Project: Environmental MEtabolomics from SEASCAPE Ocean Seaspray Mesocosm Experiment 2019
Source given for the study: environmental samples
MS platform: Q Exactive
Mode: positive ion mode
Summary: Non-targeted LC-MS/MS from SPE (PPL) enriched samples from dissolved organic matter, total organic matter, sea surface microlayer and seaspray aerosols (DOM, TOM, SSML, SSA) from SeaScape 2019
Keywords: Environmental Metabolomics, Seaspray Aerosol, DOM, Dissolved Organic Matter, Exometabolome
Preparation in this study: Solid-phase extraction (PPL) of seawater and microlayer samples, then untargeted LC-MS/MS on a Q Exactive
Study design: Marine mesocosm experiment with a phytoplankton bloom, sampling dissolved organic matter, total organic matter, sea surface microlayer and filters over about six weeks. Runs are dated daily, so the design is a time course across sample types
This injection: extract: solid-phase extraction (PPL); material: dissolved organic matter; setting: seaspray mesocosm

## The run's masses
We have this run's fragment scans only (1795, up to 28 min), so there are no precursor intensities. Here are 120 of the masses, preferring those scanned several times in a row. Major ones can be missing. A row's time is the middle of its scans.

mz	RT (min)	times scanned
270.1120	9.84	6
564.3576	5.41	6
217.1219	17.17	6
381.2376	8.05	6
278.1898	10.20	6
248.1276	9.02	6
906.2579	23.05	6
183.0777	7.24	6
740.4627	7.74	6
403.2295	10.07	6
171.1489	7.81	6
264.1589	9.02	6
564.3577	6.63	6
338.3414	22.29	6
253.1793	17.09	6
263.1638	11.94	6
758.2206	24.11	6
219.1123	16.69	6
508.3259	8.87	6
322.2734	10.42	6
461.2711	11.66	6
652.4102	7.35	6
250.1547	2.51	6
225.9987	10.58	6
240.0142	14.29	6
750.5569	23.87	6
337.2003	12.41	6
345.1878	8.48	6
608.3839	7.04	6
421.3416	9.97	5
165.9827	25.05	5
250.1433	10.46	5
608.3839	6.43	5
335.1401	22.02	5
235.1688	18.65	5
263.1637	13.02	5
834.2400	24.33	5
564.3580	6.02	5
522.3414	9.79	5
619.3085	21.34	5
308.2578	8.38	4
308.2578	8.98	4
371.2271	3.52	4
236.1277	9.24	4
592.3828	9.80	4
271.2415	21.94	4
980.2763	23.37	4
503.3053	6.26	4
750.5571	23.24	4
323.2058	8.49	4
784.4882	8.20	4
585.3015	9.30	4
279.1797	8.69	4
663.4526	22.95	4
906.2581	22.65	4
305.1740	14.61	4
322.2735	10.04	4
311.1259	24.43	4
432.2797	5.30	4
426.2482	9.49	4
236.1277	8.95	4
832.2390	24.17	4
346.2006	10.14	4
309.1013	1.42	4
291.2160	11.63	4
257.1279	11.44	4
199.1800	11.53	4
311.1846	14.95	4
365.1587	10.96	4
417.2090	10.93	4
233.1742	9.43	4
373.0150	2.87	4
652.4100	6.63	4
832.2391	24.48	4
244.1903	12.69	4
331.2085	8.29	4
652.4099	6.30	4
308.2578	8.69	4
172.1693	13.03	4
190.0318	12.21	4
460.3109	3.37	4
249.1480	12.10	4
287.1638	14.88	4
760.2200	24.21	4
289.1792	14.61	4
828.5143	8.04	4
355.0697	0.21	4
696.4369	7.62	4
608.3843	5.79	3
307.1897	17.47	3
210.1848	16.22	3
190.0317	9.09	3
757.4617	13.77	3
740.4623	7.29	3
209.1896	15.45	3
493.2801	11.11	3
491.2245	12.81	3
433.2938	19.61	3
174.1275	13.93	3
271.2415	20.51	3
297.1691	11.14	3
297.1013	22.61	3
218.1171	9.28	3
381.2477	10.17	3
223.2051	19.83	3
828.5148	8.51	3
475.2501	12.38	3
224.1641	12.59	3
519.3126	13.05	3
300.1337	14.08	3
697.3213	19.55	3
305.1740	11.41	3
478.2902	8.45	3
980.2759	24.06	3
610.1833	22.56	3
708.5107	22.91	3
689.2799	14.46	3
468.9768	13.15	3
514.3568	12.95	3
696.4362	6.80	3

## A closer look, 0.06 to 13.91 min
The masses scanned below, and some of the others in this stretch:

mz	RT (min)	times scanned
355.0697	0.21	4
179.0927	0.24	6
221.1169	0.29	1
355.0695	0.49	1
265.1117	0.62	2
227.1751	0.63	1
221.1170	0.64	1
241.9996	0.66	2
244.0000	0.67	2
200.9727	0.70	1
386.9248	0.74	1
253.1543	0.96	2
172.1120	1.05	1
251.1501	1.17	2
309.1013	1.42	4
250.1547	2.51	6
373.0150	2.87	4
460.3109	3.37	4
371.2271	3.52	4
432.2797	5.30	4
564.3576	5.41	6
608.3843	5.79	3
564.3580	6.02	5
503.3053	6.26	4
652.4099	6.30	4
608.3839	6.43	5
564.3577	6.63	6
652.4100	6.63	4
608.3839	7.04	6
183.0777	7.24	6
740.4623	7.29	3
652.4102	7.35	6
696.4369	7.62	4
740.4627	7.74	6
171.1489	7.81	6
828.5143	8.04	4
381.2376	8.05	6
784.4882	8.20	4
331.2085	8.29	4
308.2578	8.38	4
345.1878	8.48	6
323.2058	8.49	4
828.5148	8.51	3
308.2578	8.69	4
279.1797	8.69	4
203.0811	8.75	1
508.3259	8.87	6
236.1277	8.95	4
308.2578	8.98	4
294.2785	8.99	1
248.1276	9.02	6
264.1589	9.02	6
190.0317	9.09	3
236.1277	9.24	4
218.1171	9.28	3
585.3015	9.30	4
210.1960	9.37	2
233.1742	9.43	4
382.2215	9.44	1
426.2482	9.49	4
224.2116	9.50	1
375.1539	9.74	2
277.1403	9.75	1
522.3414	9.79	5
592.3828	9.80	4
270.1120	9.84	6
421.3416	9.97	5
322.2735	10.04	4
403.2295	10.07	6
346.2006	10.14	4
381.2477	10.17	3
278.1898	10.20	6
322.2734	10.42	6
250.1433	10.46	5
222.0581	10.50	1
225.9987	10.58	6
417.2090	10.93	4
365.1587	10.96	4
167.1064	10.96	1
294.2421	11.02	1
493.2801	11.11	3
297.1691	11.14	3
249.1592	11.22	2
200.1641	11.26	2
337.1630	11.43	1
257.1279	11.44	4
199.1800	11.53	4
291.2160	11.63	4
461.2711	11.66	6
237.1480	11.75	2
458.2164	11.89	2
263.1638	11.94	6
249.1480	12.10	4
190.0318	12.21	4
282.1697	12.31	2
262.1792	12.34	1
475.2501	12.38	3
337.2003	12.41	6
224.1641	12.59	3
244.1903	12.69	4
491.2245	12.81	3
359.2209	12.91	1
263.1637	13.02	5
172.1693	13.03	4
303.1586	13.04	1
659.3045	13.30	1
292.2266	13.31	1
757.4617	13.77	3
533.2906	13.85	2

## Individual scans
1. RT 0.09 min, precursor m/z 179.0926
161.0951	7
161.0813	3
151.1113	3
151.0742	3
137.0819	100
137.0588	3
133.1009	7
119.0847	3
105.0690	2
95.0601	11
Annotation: Ion formula probably C8H11N4O+. (p = 0.82).
Assigned peaks: 137.0819 C6H9N4+ (loss of C2H2O) | 95.0601 C5H7N2+ (loss of C3H4N2O)

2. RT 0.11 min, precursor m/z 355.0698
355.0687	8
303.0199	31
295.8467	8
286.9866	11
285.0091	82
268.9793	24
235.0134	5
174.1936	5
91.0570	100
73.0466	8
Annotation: Likely siloxane background ion. (p = 0.95)

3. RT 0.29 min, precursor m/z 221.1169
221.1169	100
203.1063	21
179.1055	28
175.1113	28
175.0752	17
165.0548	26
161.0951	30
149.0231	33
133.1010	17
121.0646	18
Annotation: C13H17O3+; most likely C13H16O3 as [M+H]+. No structure assigned. (p = 0.84).
Assigned peaks: 221.1169 precursor | 203.1063 C13H15O2+ (loss of H2O) | 179.1055 C11H15O2+ (loss of C2H2O) | 175.1113 C12H15O+ (loss of CH2O2) | 175.0752 C11H11O2+ (loss of C2H6O) | 165.0548 C9H9O3+ (loss of C4H8) | 161.0951 C11H13O+ (loss of C2H4O2) | 149.0231 C8H5O3+ (loss of C5H12) | 133.1010 C10H13+ (loss of C3H4O3) | 121.0646 C8H9O+

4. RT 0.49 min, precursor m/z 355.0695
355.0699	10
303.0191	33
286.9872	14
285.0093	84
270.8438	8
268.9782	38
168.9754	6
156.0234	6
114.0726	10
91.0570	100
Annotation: Likely siloxane background ion. (p = 0.95)

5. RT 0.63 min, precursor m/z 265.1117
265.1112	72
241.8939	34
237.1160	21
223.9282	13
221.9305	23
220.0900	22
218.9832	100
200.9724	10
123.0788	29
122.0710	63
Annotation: The ion is C12H17N4OS+. A better scan would help confirm this.

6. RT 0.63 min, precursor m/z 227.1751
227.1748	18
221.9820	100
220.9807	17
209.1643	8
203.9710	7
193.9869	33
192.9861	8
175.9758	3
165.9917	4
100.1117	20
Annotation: The ion is C12H23N2O2+. A better scan would help confirm this. Much of the strong signal is not assigned to this ion.

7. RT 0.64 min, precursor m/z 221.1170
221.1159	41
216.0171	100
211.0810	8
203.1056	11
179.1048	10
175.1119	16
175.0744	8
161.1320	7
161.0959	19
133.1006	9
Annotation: C13H17O3+; most likely C13H16O3 as [M+H]+. No structure assigned.

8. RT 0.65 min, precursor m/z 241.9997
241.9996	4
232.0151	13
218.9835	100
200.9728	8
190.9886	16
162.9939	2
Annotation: Likely inorganic or metal-containing ion. (p = 0.80)

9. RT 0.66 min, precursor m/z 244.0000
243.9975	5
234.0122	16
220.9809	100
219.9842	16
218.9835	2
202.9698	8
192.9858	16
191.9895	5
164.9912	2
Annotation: Likely inorganic or metal-containing ion. (p = 0.80)

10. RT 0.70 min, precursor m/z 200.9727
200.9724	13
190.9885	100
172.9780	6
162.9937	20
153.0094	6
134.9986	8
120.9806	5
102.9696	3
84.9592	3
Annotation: Reads as calcium adduct ion (CaC8H3NO3+). (p = 0.93)

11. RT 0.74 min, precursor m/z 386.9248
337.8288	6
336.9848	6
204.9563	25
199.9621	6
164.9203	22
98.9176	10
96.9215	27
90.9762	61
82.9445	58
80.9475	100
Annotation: Likely inorganic or metal-containing ion. (p = 0.80)

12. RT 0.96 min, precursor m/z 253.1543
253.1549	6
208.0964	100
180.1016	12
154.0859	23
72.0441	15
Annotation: C13H21N2O3+; most likely C13H20N2O3 as [M+H]+. No structure assigned. (p = 0.76).
Candidates for C13H20N2O3 [M+H]+, with the chance of each: COc1ccc(OC(=O)N(C)C)c(CN(C)C)c1 0.06 | COc1ccc(CN(C)C)c(OC(=O)N(C)C)c1 0.04 | other 0.90
Assigned peaks: 253.1549 precursor | 208.0964 C11H14NO3+ (loss of C2H7N) | 180.1016 C10H14NO2+ (loss of C3H7NO) | 154.0859 C8H12NO2+ (loss of C5H9NO) | 72.0441 C3H6NO+

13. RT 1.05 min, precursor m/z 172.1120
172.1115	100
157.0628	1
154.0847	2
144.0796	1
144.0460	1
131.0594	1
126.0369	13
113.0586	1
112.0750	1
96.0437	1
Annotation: Ion formula probably C12H14N+. A better scan would help confirm this.

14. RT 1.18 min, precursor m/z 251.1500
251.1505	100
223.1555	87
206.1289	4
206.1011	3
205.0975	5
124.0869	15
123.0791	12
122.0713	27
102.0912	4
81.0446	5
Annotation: C12H19N4O2+; most likely C12H18N4O2 as [M+H]+. No structure assigned. (p = 0.78).
Candidates for C12H18N4O2 [M+H]+, with the chance of each: CC(=CCCO)N(C=O)Cc1cnc(C)nc1N 0.30 | CCC(=O)C(C)N(C=O)Cc1cnc(C)nc1N (in silico) 0.06 | other 0.64
Assigned peaks: 251.1505 precursor | 223.1555 C11H19N4O+ (loss of CO) | 206.1289 C11H16N3O+ (loss of CH3NO) | 205.0975 C11H13N2O2+ (loss of CH6N2) | 124.0869 C6H10N3+ | 123.0791 C6H9N3+• | 122.0713 C6H8N3+ | 102.0912 C5H12NO+ | 81.0446 C4H5N2+

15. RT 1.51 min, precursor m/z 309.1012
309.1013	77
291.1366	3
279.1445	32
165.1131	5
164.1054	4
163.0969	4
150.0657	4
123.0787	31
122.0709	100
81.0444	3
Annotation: [M+H]+ of C13H16N4O3S; best candidate, uncertain: cycotiamine, CC(=C1CCOC(=O)S1)N(C=O)Cc1cnc(C)nc1N. (p = 0.53).
Candidates for C13H16N4O3S [M+H]+, with the chance of each: cycotiamine, CC(=C1CCOC(=O)S1)N(C=O)Cc1cnc(C)nc1N 0.53 | other 0.47
Assigned peaks: 309.1013 precursor | 165.1131 C8H13N4+ | 150.0657 C7H8N3O+ | 123.0787 C6H9N3+• | 122.0709 C6H8N3+

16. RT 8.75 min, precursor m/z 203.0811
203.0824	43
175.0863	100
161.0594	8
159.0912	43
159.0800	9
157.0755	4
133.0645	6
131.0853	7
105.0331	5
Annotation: The ion is C11H11N2O2+. (p = 1.00).
Assigned peaks: 203.0824 precursor | 175.0863 C10H11N2O+ (loss of CO) | 161.0594 C10H9O2+ (loss of CH2N2) | 159.0912 C10H11N2+ (loss of CO2) | 157.0755 C10H9N2+ (loss of CH2O2) | 133.0645 C9H9O+ (loss of C2H2N2O) | 131.0853 C10H11+ (loss of CN2O2) | 105.0331 C7H5O+ (loss of C4H6N2O)

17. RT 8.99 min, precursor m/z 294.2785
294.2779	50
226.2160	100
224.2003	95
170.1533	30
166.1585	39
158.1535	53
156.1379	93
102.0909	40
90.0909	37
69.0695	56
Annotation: The ion is C19H36NO+. (p = 0.96).
Assigned peaks: 294.2779 precursor | 226.2160 C14H28NO+ (loss of C5H8) | 224.2003 C14H26NO+ (loss of C5H10) | 170.1533 C10H20NO+ | 166.1585 C11H20N+ | 158.1535 C9H20NO+ | 156.1379 C9H18NO+ | 102.0909 C5H12NO+ | 90.0909 C4H12NO+ | 69.0695 C5H9+

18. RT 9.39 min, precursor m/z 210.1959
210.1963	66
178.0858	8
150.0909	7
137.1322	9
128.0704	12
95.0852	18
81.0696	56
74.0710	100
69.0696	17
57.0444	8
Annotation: C12H24N3+; most likely C12H23N3 as [M+H]+. No structure assigned. (p = 0.98).
Candidates for C12H23N3 [M+H]+, with the chance of each: CC(C)=CCCC(C)=CCN(C)C(=N)N (in silico) 0.21 | other 0.79
Assigned peaks: 210.1963 precursor | 137.1322 C10H17+ (loss of C2H7N3) | 95.0852 C7H11+ | 81.0696 C6H9+ | 69.0696 C5H9+ | 57.0444 C2H5N2+

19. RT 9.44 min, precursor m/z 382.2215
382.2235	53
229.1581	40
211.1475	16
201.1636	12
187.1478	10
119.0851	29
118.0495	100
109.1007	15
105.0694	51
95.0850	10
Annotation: C20H32NO6+; most likely C20H31NO6 as [M+H]+. No structure assigned. (p = 0.71).
Assigned peaks: 382.2235 precursor | 229.1581 C16H21O+ | 201.1636 C15H21+ | 187.1478 C14H19+ | 119.0851 C9H11+ | 118.0495 C4H8NO3+ | 109.1007 C8H13+ | 105.0694 C8H9+ | 95.0850 C7H11+

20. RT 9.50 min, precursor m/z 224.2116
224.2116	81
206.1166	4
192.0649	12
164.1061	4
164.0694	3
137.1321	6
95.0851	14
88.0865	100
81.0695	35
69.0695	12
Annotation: C13H26N3+; most likely C13H25N3 as [M+H]+. No structure assigned. (p = 0.93).
Assigned peaks: 224.2116 precursor | 137.1321 C10H17+ (loss of C3H9N3) | 95.0851 C7H11+ | 88.0865 C3H10N3+ | 81.0695 C6H9+ | 69.0695 C5H9+

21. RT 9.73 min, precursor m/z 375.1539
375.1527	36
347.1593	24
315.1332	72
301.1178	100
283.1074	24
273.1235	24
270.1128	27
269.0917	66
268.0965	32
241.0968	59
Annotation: C19H23N2O6+; most likely C19H22N2O6 as [M+H]+. No structure assigned. (p = 0.92).
Assigned peaks: 375.1527 precursor | 347.1593 C18H23N2O5+ (loss of CO) | 315.1332 C17H19N2O4+ (loss of C2H4O2) | 301.1178 C16H17N2O4+ (loss of C3H6O2) | 283.1074 C16H15N2O3+ (loss of C3H8O3) | 273.1235 C15H17N2O3+ | 270.1128 C16H16NO3+ | 269.0917 C15H13N2O3+ | 268.0965 C16H14NO3+ | 241.0968 C14H13N2O2+

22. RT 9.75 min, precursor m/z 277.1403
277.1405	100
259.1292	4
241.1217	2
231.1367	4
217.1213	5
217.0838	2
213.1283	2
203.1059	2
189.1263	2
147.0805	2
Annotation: Ion formula probably C14H22NaO4+. A better scan would help confirm this. (p = 0.81).
Assigned peaks: 277.1405 precursor | 259.1292 C14H20NaO3+ (loss of H2O) | 217.1213 C14H17O2+ | 217.0838 C11H14NaO3+ (loss of C3H8O) | 203.1059 C13H15O2+ | 189.1263 C13H17O+ | 147.0805 C10H11O+

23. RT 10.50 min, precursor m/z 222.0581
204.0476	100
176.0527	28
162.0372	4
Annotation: C11H12NO2S+; most likely C11H11NO2S as [M+H]+. No structure assigned. (p = 0.98).
Candidates for C11H11NO2S [M+H]+, with the chance of each: 4-(1,3-benzothiazol-2-yl)butanoic acid, O=C(O)CCCc1nc2ccccc2s1 0.25 | other 0.75
Assigned peaks: 204.0476 C11H10NOS+ (loss of H2O) | 176.0527 C10H10NS+ (loss of CH2O2) | 162.0372 C9H8NS+ (loss of C2H4O2)

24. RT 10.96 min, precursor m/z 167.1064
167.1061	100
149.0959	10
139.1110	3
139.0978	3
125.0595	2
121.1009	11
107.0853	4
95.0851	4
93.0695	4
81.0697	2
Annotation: The ion is C10H15O2+. (p = 1.00).
Assigned peaks: 167.1061 precursor | 149.0959 C10H13O+ (loss of H2O) | 139.1110 C9H15O+ (loss of CO) | 125.0595 C7H9O2+ (loss of C3H6) | 121.1009 C9H13+ (loss of CH2O2) | 107.0853 C8H11+ (loss of C2H4O2) | 95.0851 C7H11+ (loss of C3H4O2) | 93.0695 C7H9+ (loss of C3H6O2) | 81.0697 C6H9+ (loss of C4H6O2)

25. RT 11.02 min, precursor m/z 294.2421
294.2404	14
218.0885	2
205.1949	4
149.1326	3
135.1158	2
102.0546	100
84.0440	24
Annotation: C18H32NO2+; most likely C18H31NO2 as [M+H]+. No structure assigned. (p = 0.84).
Candidates for C18H31NO2 [M+H]+, with the chance of each: CC(C)=CCCC(C)=CCCC(C)=CCNCCC(=O)O (in silico) 0.20 | COC(=O)CNCC=C(C)CCC=C(C)CCC=C(C)C 0.04 | other 0.76
Assigned peaks: 294.2404 precursor | 102.0546 C4H8NO2+ | 84.0440 C4H6NO+

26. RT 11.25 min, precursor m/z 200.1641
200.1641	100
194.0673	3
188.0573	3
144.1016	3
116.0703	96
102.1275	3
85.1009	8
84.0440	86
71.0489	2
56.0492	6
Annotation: C11H22NO2+; most likely C11H21NO2 as [M+H]+. No structure assigned. (p = 0.71).
Assigned peaks: 200.1641 precursor | 116.0703 C5H10NO2+ (loss of C6H12) | 85.1009 C6H13+ | 84.0440 C4H6NO+ | 56.0492 C3H6N+

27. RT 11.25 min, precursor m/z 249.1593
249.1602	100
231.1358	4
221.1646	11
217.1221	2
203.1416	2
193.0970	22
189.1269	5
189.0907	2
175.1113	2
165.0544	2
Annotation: Ion formula probably C14H21N2O2+. This ion alone may not settle the call. (p = 0.88).
Assigned peaks: 249.1602 precursor | 221.1646 C13H21N2O+ (loss of CO) | 193.0970 C10H13N2O2+ (loss of C4H8) | 189.1269 C13H17O+ (loss of CH4N2O) | 189.0907 C12H13O2+ (loss of C2H8N2) | 175.1113 C12H15O+ (loss of C2H6N2O)

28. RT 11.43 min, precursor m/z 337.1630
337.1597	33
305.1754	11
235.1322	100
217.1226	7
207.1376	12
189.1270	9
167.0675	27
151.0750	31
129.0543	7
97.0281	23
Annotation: The ion is C18H25O6+. (p = 0.98).
Assigned peaks: 235.1322 C14H19O3+ | 217.1226 C14H17O2+ | 207.1376 C13H19O2+ | 189.1270 C13H17O+ | 151.0750 C9H11O2+ | 129.0543 C6H9O3+ | 97.0281 C5H5O2+

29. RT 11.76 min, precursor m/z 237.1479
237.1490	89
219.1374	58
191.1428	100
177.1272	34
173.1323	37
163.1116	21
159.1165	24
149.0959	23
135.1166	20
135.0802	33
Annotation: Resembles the [M+H]+ spectrum of Terrecyclic Acid (C=C1C(=O)CC2C3CCC(C(=O)O)C12CC3(C)C, m/z 249.1485); the precursor differs by -C. 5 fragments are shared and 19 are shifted. Likely C14H20O3, observed as [M+H]+. The formula is firmer than the structure.
Assigned peaks: 237.1490 precursor | 219.1374 C14H19O2+ (loss of H2O) | 191.1428 C13H19O+ (loss of CH2O2) | 177.1272 C12H17O+ (loss of C2H4O2) | 173.1323 C13H17+ (loss of CH2O2 + H2O) | 163.1116 C11H15O+ (loss of C3H6O2) | 159.1165 C12H15+ (loss of C2H6O3) | 149.0959 C10H13O+ (loss of C4H8O2) | 135.1166 C10H15+ | 135.0802 C9H11O+

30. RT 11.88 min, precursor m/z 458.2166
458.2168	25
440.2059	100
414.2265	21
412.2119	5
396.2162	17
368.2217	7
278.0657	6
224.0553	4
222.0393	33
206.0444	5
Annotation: C25H32NO7+; most likely C25H31NO7 as [M+H]+. No structure assigned. (p = 0.77).
Candidates for C25H31NO7 [M+H]+, with the chance of each: Thallusin, CC1(C)CCCC2(C)C1CCC1(C)OC(C(=O)O)=C(c3ccc(C(=O)O)nc3C(=O)O)CC12 0.34 | other 0.66
Assigned peaks: 458.2168 precursor | 440.2059 C25H30NO6+ (loss of H2O) | 414.2265 C24H32NO5+ (loss of CO2) | 412.2119 C24H30NO5+ (loss of CH2O2) | 396.2162 C24H30NO4+ (loss of CH2O3) | 368.2217 C23H30NO3+ (loss of C2H2O4) | 278.0657 C13H12NO6+ | 224.0553 C10H10NO5+ | 222.0393 C10H8NO5+ | 206.0444 C10H8NO4+

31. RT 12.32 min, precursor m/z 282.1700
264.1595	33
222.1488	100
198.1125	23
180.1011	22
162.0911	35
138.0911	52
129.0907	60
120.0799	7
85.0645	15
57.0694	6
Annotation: C15H24NO4+; most likely C15H23NO4 as [M+H]+. No structure assigned. (p = 0.99).
Assigned peaks: 264.1595 C15H22NO3+ (loss of H2O) | 222.1488 C13H20NO2+ (loss of C2H4O2) | 198.1125 C10H16NO3+ (loss of C5H8O) | 180.1011 C10H14NO2+ | 162.0911 C10H12NO+ | 138.0911 C8H12NO+ | 129.0907 C7H13O2+ | 120.0799 C8H10N+ | 85.0645 C5H9O+ | 57.0694 C4H9+

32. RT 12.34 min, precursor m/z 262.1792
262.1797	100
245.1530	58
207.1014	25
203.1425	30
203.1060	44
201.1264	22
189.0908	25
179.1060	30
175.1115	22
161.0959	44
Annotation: Ion formula probably C16H24NO2+. (p = 0.89).
Assigned peaks: 262.1797 precursor | 245.1530 C16H21O2+ (loss of NH3) | 203.1425 C14H19O+ (loss of C2H5NO) | 203.1060 C13H15O2+ (loss of C3H9N) | 201.1264 C14H17O+ (loss of C2H7NO) | 189.0908 C12H13O2+ (loss of C4H11N) | 179.1060 C11H15O2+ (loss of C5H9N) | 175.1115 C12H15O+ (loss of C4H9NO) | 161.0959 C11H13O+

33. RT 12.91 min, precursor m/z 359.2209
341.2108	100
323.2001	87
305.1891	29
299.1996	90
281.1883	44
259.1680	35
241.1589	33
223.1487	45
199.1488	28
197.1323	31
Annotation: The ion is C22H31O4+. (p = 1.00).
Assigned peaks: 341.2108 C22H29O3+ (loss of H2O) | 323.2001 C22H27O2+ (loss of 2 H2O) | 305.1891 C22H25O+ (loss of 3 H2O) | 299.1996 C20H27O2+ (loss of C2H4O2) | 259.1680 C17H23O2+ | 241.1589 C17H21O+ | 197.1323 C15H17+

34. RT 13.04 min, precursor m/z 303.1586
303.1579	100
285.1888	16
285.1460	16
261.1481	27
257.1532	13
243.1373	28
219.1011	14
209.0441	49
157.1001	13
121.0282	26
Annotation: The ion is C18H23O4+. (p = 0.96).
Assigned peaks: 303.1579 precursor | 261.1481 C16H21O3+ (loss of C2H2O) | 257.1532 C17H21O2+ (loss of CH2O2) | 243.1373 C16H19O2+ (loss of C2H4O2) | 219.1011 C13H15O3+ (loss of C5H8O) | 157.1001 C12H13+ | 121.0282 C7H5O2+

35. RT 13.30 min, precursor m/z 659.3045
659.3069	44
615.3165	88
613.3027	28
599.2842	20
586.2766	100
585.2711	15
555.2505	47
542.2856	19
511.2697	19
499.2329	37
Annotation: C36H43N4O8+; most likely C36H42N4O8 as [M+H]+. No structure assigned. (p = 0.91).
Assigned peaks: 659.3069 precursor | 615.3165 C35H43N4O6+ (loss of CO2) | 613.3027 C35H41N4O6+ (loss of CH2O2) | 599.2842 C34H39N4O6+ (loss of C2H4O2) | 511.2697 C31H35N4O3+

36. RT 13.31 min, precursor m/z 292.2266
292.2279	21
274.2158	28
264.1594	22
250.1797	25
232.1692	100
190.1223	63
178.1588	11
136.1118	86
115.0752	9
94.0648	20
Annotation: C18H30NO2+; most likely C18H29NO2 as [M+H]+. No structure assigned. (p = 0.99).
Candidates for C18H29NO2 [M+H]+, with the chance of each: CC(C)c1cccc(C(C)C)c1NC(=O)CCCCCO (in silico) 0.15 | other 0.85
Assigned peaks: 292.2279 precursor | 274.2158 C18H28NO+ (loss of H2O) | 250.1797 C15H24NO2+ (loss of C3H6) | 232.1692 C15H22NO+ (loss of C3H8O) | 190.1223 C12H16NO+ | 178.1588 C12H20N+ | 136.1118 C9H14N+ | 115.0752 C6H11O2+ | 94.0648 C6H8N+

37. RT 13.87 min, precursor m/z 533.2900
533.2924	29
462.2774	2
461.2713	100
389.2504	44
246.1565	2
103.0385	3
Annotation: Ion formula probably C24H46NaO11+. (p = 0.67).
Assigned peaks: 533.2924 precursor | 461.2713 C21H42NaO9+ (loss of C3H4O2) | 389.2504 C18H38NaO7+

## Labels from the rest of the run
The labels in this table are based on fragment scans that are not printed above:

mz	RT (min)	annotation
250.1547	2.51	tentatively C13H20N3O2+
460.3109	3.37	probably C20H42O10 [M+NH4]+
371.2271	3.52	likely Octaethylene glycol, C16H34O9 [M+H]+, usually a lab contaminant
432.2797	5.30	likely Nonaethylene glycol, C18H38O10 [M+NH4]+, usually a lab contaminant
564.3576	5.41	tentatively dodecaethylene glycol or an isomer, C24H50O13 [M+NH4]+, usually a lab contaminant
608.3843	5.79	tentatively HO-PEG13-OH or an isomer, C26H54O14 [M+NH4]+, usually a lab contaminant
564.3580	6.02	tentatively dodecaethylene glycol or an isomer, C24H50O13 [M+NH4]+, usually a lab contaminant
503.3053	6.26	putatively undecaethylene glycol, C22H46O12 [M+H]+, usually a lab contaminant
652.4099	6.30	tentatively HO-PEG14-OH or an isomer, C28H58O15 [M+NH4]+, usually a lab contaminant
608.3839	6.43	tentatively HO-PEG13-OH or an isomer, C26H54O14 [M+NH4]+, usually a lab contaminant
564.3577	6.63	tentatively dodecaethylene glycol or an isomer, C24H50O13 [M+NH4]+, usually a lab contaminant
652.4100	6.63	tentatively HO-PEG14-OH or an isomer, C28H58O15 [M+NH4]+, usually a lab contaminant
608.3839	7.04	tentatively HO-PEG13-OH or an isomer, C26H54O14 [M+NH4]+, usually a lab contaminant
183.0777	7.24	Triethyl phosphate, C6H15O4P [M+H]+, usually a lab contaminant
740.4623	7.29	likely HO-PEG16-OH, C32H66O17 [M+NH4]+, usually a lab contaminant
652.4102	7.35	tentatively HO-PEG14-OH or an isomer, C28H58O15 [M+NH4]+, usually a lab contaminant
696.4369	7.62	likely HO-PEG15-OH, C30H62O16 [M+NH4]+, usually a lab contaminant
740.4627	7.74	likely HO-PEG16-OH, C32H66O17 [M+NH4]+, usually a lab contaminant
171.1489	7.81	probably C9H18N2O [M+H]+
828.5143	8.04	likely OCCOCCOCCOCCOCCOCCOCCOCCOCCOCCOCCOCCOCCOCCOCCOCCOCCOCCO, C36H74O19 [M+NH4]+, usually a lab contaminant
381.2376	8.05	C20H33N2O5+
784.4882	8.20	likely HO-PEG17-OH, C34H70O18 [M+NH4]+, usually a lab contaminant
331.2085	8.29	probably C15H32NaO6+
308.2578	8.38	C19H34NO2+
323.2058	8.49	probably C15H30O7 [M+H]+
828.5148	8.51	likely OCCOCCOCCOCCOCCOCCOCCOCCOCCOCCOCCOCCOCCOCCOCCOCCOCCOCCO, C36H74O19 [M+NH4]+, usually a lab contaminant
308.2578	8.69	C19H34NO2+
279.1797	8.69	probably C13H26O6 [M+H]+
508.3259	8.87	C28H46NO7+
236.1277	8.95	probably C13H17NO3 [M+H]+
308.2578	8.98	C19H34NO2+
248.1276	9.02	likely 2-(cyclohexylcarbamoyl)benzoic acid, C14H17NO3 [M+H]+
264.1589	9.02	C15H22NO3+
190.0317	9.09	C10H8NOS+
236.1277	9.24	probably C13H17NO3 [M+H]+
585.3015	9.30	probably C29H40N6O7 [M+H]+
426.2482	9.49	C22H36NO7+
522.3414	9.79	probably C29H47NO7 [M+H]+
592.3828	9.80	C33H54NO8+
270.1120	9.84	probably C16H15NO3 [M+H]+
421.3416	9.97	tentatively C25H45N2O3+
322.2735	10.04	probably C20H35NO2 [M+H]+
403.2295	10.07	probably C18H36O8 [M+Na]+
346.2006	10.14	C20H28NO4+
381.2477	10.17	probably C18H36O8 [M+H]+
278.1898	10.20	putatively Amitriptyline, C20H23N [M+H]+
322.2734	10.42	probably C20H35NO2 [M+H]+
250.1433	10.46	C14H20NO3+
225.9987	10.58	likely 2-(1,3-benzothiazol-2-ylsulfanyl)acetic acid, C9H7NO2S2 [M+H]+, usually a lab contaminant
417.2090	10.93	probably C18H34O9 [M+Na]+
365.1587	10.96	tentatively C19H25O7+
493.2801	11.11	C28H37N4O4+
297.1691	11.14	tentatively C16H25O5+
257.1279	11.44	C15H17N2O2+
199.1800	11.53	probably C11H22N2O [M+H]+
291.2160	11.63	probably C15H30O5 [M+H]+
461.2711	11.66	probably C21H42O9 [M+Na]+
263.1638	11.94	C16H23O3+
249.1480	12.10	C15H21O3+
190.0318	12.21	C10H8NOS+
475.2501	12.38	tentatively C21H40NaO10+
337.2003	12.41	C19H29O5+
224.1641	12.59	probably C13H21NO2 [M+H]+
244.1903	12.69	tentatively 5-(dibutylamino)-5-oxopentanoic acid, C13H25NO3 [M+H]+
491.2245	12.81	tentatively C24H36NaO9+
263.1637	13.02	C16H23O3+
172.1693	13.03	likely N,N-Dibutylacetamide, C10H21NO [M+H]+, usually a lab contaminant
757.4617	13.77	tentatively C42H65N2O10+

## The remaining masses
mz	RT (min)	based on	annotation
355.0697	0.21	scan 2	probably a siloxane background ion
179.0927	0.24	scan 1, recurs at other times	tentatively C8H11N4O+ (perhaps background, or a peak's tail)
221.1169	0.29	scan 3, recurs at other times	probably C13H16O3 [M+H]+ (perhaps background, or a peak's tail)
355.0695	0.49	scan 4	probably a siloxane background ion
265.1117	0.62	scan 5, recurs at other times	probably C12H17N4OS+ (perhaps background, or a peak's tail)
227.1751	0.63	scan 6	probably C12H23N2O2+ (the spectrum may be mixed)
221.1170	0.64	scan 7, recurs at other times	probably C13H16O3 [M+H]+ (perhaps background, or a peak's tail)
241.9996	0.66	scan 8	probably an inorganic or metal-containing ion
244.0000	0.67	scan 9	probably an inorganic or metal-containing ion
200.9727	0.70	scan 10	probably a calcium adduct ion
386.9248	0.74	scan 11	probably an inorganic or metal-containing ion
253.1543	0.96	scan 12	probably C13H20N2O3 [M+H]+
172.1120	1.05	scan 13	tentatively C12H14N+
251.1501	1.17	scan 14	probably C12H18N4O2 [M+H]+
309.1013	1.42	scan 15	tentatively cycotiamine, C13H16N4O3S [M+H]+
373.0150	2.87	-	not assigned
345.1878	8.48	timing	probably [M+Na]+ of the molecule that gives 323.2058 (C15H30O7)
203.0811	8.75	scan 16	C11H11N2O2+
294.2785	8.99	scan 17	C19H36NO+
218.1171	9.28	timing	probably [M+H-H2O]+ of the molecule that gives 236.1277 (C13H17NO3)
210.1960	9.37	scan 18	probably C12H23N3 [M+H]+
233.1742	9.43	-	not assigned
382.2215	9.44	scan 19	probably C20H31NO6 [M+H]+
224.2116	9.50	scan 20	probably C13H25N3 [M+H]+
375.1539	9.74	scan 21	probably C19H22N2O6 [M+H]+
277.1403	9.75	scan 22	tentatively C14H22NaO4+
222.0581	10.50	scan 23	probably C11H11NO2S [M+H]+
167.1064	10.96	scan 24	C10H15O2+
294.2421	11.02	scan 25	probably C18H31NO2 [M+H]+
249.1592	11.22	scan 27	tentatively C14H21N2O2+
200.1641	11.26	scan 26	probably C11H21NO2 [M+H]+
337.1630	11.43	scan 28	C18H25O6+
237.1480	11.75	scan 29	probably C14H20O3 [M+H]+
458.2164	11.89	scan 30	probably C25H31NO7 [M+H]+
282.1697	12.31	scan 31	probably C15H23NO4 [M+H]+
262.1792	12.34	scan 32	tentatively C16H24NO2+
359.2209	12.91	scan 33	C22H31O4+
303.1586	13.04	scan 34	C18H23O4+
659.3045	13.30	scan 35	probably C36H42N4O8 [M+H]+
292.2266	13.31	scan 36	probably C18H29NO2 [M+H]+
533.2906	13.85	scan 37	tentatively C24H46NaO11+

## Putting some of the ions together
- At 8.49 min, 2 masses probably come from one molecule, C15H30O7: 323.2058 [M+H]+ and 345.1878 [M+Na]+.
- At 9.24 min, 2 masses probably come from one molecule, C13H17NO3: 236.1277 [M+H]+ and 218.1171 [M+H-H2O]+.